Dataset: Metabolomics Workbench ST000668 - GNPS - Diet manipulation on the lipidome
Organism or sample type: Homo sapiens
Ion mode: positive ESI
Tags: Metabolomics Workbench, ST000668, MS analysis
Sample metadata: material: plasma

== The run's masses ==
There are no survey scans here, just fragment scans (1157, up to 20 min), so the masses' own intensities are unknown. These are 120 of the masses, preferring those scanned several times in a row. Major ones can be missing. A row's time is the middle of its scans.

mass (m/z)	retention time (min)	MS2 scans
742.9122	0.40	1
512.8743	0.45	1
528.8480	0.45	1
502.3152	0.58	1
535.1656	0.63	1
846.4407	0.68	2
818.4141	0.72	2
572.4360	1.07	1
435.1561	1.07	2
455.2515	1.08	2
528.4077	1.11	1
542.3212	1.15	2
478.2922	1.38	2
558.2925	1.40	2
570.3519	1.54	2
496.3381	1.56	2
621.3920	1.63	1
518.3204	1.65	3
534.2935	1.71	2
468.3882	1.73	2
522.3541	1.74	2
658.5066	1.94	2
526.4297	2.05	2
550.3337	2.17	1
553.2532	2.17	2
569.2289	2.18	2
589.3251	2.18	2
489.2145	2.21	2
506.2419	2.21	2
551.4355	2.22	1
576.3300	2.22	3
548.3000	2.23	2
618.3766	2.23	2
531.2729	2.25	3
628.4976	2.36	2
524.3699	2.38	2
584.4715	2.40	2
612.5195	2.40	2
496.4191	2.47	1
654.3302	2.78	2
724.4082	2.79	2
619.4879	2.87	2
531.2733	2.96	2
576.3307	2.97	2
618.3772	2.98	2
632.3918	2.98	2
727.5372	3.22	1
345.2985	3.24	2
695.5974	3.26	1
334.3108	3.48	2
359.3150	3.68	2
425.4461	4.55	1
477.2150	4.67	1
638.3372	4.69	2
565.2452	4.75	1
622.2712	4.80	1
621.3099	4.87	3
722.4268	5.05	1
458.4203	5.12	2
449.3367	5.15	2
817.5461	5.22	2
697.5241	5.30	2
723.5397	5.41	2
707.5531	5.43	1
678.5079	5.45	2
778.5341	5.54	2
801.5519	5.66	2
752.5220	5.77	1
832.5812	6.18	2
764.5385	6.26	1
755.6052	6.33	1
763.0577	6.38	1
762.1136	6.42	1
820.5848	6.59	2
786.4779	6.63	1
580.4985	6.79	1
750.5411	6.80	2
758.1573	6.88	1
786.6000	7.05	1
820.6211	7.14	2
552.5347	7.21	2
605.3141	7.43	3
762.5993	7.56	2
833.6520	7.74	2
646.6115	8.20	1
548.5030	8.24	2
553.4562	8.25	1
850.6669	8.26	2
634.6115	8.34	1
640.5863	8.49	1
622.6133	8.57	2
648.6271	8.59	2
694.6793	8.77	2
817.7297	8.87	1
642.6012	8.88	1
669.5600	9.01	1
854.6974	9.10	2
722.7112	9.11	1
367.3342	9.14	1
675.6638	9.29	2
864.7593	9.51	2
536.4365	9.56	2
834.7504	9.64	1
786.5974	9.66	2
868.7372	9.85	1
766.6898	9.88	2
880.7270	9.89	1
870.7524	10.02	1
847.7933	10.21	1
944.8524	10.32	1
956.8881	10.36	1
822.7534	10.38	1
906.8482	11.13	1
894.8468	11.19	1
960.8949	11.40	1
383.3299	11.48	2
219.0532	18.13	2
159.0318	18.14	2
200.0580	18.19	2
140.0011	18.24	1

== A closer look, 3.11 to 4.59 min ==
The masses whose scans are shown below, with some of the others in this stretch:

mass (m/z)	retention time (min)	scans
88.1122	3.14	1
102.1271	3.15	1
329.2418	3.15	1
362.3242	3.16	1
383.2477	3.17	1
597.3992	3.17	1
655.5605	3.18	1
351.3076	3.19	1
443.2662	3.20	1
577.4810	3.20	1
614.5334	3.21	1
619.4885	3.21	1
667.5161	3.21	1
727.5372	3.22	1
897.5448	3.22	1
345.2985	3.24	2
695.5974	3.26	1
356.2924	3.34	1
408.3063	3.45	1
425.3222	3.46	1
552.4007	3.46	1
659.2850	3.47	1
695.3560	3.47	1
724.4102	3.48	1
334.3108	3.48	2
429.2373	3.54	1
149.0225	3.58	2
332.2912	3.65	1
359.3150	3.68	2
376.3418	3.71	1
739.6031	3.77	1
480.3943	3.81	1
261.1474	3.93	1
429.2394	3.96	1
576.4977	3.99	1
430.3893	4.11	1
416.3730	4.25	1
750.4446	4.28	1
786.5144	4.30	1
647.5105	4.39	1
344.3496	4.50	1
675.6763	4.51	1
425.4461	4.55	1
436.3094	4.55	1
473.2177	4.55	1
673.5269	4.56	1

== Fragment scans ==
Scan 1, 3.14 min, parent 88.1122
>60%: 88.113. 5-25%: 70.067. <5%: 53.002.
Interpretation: Composition C5H14N+; not identified further.

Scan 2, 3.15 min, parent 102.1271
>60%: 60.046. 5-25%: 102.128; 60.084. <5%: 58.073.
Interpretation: Best ion formula, uncertain: C6H16N+. Some main peaks are unassigned, so the spectrum may be mixed.

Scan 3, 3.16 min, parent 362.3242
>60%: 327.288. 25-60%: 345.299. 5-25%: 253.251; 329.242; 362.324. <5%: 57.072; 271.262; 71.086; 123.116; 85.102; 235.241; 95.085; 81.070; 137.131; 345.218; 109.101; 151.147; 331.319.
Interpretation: Likely the lipid MG 17:0 (C20H40O4, [M+NH4]+).
Peak assignments: 362.324: C20H44NO4+ precursor | 345.299: C20H41O4+ (NH3 lost) | 327.288: C20H39O3+ (H2O + NH3 lost) | 271.262: C17H35O2+ (C3H9NO2 lost) | 253.251: C17H33O+

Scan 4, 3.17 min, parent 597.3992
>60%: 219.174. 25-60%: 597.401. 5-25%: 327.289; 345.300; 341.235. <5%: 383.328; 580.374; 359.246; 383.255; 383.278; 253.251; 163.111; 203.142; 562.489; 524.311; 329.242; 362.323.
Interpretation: Tentatively Cn1c(=O)n(Cc2cc(C(C)(C)C)c(O)c(C(C)(C)C)c2)c(=O)n(Cc2cc(C(C)(C)C)c(O)c(C(C)(C)C)c2)c1=O (C34H49N3O5, [M+NH4]+). Likely class: Benzene and substituted derivatives.
Structure candidates for C34H49N3O5 [M+NH4]+, most likely first: Cn1c(=O)n(Cc2cc(C(C)(C)C)c(O)c(C(C)(C)C)c2)c(=O)n(Cc2cc(C(C)(C)C)c(O)c(C(C)(C)C)c2)c1=O 64% | other 36%
Peak assignments: 597.401: C34H53N4O5+ precursor | 580.374: C34H50N3O5+ (NH3 lost) | 327.289: C20H39O3+ | 219.174: C15H23O+

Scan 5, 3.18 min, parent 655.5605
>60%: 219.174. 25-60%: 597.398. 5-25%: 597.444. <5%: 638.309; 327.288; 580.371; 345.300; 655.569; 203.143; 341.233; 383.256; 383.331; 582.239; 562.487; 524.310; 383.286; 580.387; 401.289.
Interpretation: Best ion formula, uncertain: C38H75N2O6+. This ion alone may not settle the call.
Peak assignments: 327.288: C20H39O3+ | 219.174: C15H23O+

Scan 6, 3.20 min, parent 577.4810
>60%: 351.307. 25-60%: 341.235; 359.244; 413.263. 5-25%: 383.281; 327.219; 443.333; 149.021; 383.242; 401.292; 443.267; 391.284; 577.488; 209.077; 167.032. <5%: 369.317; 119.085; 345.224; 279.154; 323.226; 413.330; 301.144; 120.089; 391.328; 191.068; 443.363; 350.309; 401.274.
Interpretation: Best ion formula, uncertain: C36H65O5+. This scan alone may not settle the call. Some main peaks are unassigned, so the spectrum may be mixed.

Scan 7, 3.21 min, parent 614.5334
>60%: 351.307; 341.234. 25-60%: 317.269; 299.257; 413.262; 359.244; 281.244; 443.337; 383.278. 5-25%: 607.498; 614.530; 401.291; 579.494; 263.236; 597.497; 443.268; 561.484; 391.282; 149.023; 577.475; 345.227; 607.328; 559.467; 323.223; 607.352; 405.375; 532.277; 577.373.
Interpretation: Best ion formula, uncertain: C36H72NO6+. Some main peaks are unassigned, so the spectrum may be mixed.

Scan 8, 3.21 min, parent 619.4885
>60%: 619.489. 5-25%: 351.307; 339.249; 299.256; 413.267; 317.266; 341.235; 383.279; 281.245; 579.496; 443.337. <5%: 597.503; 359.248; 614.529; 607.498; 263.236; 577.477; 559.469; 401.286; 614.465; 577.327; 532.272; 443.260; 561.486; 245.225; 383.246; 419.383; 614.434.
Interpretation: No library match. Formula: undetermined. Precursor loses C2H2O to 577.477, C2H4O2 to 559.469.

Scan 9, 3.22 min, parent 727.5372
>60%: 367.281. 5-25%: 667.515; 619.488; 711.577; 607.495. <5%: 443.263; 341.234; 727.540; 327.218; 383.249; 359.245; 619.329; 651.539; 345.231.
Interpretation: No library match. Tentative formulas, best first: C40H76N2O7P+ 0.13. Precursor loses C2H4O2 to 667.515.

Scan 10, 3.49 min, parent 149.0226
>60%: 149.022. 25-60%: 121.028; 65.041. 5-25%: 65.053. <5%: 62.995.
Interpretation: Composition C8H5O3+; not identified further. Possibly formed in the source.
Peak assignments: 149.022: C8H5O3+ precursor | 121.028: C7H5O2+ (CO lost)

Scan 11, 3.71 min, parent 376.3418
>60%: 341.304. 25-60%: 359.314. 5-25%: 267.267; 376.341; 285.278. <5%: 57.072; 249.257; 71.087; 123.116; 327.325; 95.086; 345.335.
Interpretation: Likely formula C21H42O4 ([M+NH4]+, ion C21H46NO4+). Likely class: Glycerolipids.
Peak assignments: 376.341: C21H46NO4+ precursor | 359.314: C21H43O4+ (NH3 lost) | 341.304: C21H41O3+ (H2O + NH3 lost) | 285.278: C18H37O2+ (C3H9NO2 lost) | 267.267: C18H35O+

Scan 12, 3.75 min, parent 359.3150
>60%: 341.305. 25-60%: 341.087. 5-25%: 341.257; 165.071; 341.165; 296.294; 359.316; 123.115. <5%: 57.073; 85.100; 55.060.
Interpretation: Comes out with scan 11, and the two masses fit one molecule, C21H42O4, as [M+NH4]+ there and [M+H]+ here. A weak lead: MG 18:0, C21H42O4, [M+H]+.
Peak assignments: 359.316: C21H43O4+ precursor | 341.305: C21H41O3+ (H2O lost) | 123.115: C9H15+

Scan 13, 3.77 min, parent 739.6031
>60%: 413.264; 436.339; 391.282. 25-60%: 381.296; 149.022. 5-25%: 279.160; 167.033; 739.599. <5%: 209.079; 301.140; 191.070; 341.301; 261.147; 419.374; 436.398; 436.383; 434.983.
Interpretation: Elutes with scan 11, and the two masses fit one molecule, C21H42O4, as [M+NH4]+ there and [2M+Na]+ here. The ion is then C42H84NaO8+.
Peak assignments: 739.599: C42H84NaO8+ precursor | 209.079: C11H13O4+ | 167.033: C8H7O4+ | 149.022: C8H5O3+

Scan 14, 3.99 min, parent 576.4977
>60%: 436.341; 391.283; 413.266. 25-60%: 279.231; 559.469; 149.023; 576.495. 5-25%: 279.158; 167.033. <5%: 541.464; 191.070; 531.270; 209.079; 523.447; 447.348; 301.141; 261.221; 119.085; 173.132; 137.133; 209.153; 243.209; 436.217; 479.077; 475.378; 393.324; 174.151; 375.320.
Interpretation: Composition C36H66NO4+; not identified further.
Peak assignments: 576.495: C36H66NO4+ precursor | 559.469: C36H63O4+ (NH3 lost) | 541.464: C36H61O3+ (H2O + NH3 lost) | 436.341: C26H46NO4+ (C10H20 lost) | 391.283: C24H39O4+ (C12H27N lost) | 279.231: C18H31O2+ | 279.158: C16H23O4+ | 191.070: C11H11O3+ | 167.033: C8H7O4+ | 149.023: C8H5O3+

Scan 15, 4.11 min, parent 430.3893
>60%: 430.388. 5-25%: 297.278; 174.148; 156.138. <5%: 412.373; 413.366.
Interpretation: Likely formula C25H51NO4 ([M+H]+, ion C25H52NO4+). Likely class: Fatty Acyls.
Structure candidates for C25H51NO4 [M+H]+, most likely first: CCCCCCCCCCCCCCCC(=O)OC(C)CN(CC(C)O)CC(C)O (in silico) 17% | other 83%
Peak assignments: 430.388: C25H52NO4+ precursor | 297.278: C19H37O2+ (C6H15NO2 lost) | 174.148: C9H20NO2+ | 156.138: C9H18NO+

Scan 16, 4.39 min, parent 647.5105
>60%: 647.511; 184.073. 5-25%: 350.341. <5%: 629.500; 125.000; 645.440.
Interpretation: SM 30:1;O2, C35H71N2O6P, [M+H]+; sphingomyelin by its class-specific fragments.
Peak assignments: 647.511: C35H72N2O6P+ precursor | 350.341: C23H44NO+ | 184.073: C5H15NO4P+

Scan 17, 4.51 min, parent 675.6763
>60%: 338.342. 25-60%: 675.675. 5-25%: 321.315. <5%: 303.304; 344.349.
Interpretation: Composition C44H87N2O2+; not identified further. Likely class: Fatty Acyls.
Peak assignments: 675.675: C44H87N2O2+ precursor | 338.342: C22H44NO+ | 321.315: C22H41O+ | 303.304: C22H39+

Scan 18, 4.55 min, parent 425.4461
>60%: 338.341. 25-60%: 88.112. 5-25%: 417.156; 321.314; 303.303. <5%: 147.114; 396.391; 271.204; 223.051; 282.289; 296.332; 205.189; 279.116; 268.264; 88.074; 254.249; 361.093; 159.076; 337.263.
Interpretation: Composition C27H57N2O+; not identified further.
Peak assignments: 338.341: C22H44NO+ (C5H13N lost) | 88.112: C5H14N+

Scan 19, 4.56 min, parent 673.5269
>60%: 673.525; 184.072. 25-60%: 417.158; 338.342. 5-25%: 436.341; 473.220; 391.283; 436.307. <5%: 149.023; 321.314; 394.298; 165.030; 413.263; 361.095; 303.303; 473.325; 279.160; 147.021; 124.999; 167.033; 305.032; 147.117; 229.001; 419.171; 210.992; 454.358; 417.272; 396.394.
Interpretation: Lipid: SM 32:2;O2 (C37H73N2O6P, [M+H]+). Only the total of carbons and double bonds is known.
Peak assignments: 673.525: C37H74N2O6P+ precursor | 338.342: C22H44NO+ | 321.314: C22H41O+ | 184.072: C5H15NO4P+ | 149.023: C8H5O3+

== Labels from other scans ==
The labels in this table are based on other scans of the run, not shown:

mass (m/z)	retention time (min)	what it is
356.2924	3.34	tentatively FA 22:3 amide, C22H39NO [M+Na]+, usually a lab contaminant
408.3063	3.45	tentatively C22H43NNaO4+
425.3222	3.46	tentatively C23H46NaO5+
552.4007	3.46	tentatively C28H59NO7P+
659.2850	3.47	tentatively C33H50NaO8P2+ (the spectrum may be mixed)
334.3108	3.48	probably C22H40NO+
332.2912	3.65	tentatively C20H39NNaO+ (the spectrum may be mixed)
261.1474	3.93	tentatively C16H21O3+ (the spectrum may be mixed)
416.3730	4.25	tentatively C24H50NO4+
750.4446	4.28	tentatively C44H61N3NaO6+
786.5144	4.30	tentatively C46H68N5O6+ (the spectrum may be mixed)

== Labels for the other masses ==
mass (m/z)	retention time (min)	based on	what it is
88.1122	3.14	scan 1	probably C5H14N+
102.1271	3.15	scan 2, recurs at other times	tentatively C6H16N+ (the spectrum may be mixed) (perhaps background, or a peak's tail)
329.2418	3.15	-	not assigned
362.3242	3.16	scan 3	likely MG 17:0, C20H40O4 [M+NH4]+
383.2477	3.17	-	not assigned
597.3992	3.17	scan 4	tentatively Cn1c(=O)n(Cc2cc(C(C)(C)C)c(O)c(C(C)(C)C)c2)c(=O)n(Cc2cc(C(C)(C)C)c(O)c(C(C)(C)C)c2)c1=O, C34H49N3O5 [M+NH4]+, usually a lab contaminant
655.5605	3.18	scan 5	tentatively C38H75N2O6+
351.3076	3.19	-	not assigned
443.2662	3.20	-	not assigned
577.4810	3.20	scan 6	tentatively C36H65O5+ (the spectrum may be mixed)
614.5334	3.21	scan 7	tentatively C36H72NO6+ (the spectrum may be mixed)
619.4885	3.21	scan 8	not assigned
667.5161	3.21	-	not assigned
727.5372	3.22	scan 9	not assigned
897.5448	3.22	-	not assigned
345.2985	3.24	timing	probably [M+H]+ of the molecule that gives 362.3242 (likely MG 17:0)
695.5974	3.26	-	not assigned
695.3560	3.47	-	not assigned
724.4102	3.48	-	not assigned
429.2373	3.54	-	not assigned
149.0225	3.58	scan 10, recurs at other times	C8H5O3+ (perhaps background, or a peak's tail)
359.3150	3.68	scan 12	tentatively MG 18:0, C21H42O4 [M+H]+
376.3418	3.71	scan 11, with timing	probably [M+NH4]+ of the molecule that gives 359.3150 (tentatively MG 18:0)
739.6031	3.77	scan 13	tentatively C42H84NaO8+
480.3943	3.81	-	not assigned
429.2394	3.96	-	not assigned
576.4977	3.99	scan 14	C36H66NO4+
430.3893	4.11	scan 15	probably C25H51NO4 [M+H]+
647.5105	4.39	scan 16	SM 30:1;O2, C35H71N2O6P [M+H]+
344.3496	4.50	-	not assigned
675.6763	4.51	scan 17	C44H87N2O2+
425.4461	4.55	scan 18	C27H57N2O+
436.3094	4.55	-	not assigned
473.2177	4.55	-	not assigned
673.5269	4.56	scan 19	SM 32:2;O2, C37H73N2O6P [M+H]+

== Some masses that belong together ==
- At 3.16 min, 2 masses probably come from one molecule, likely MG 17:0 (C20H40O4): 362.3242 [M+NH4]+ and 345.2985 [M+H]+.
- At 3.68 min, 2 masses probably come from one molecule, tentatively MG 18:0 (C21H42O4): 359.3150 [M+H]+ and 376.3418 [M+NH4]+.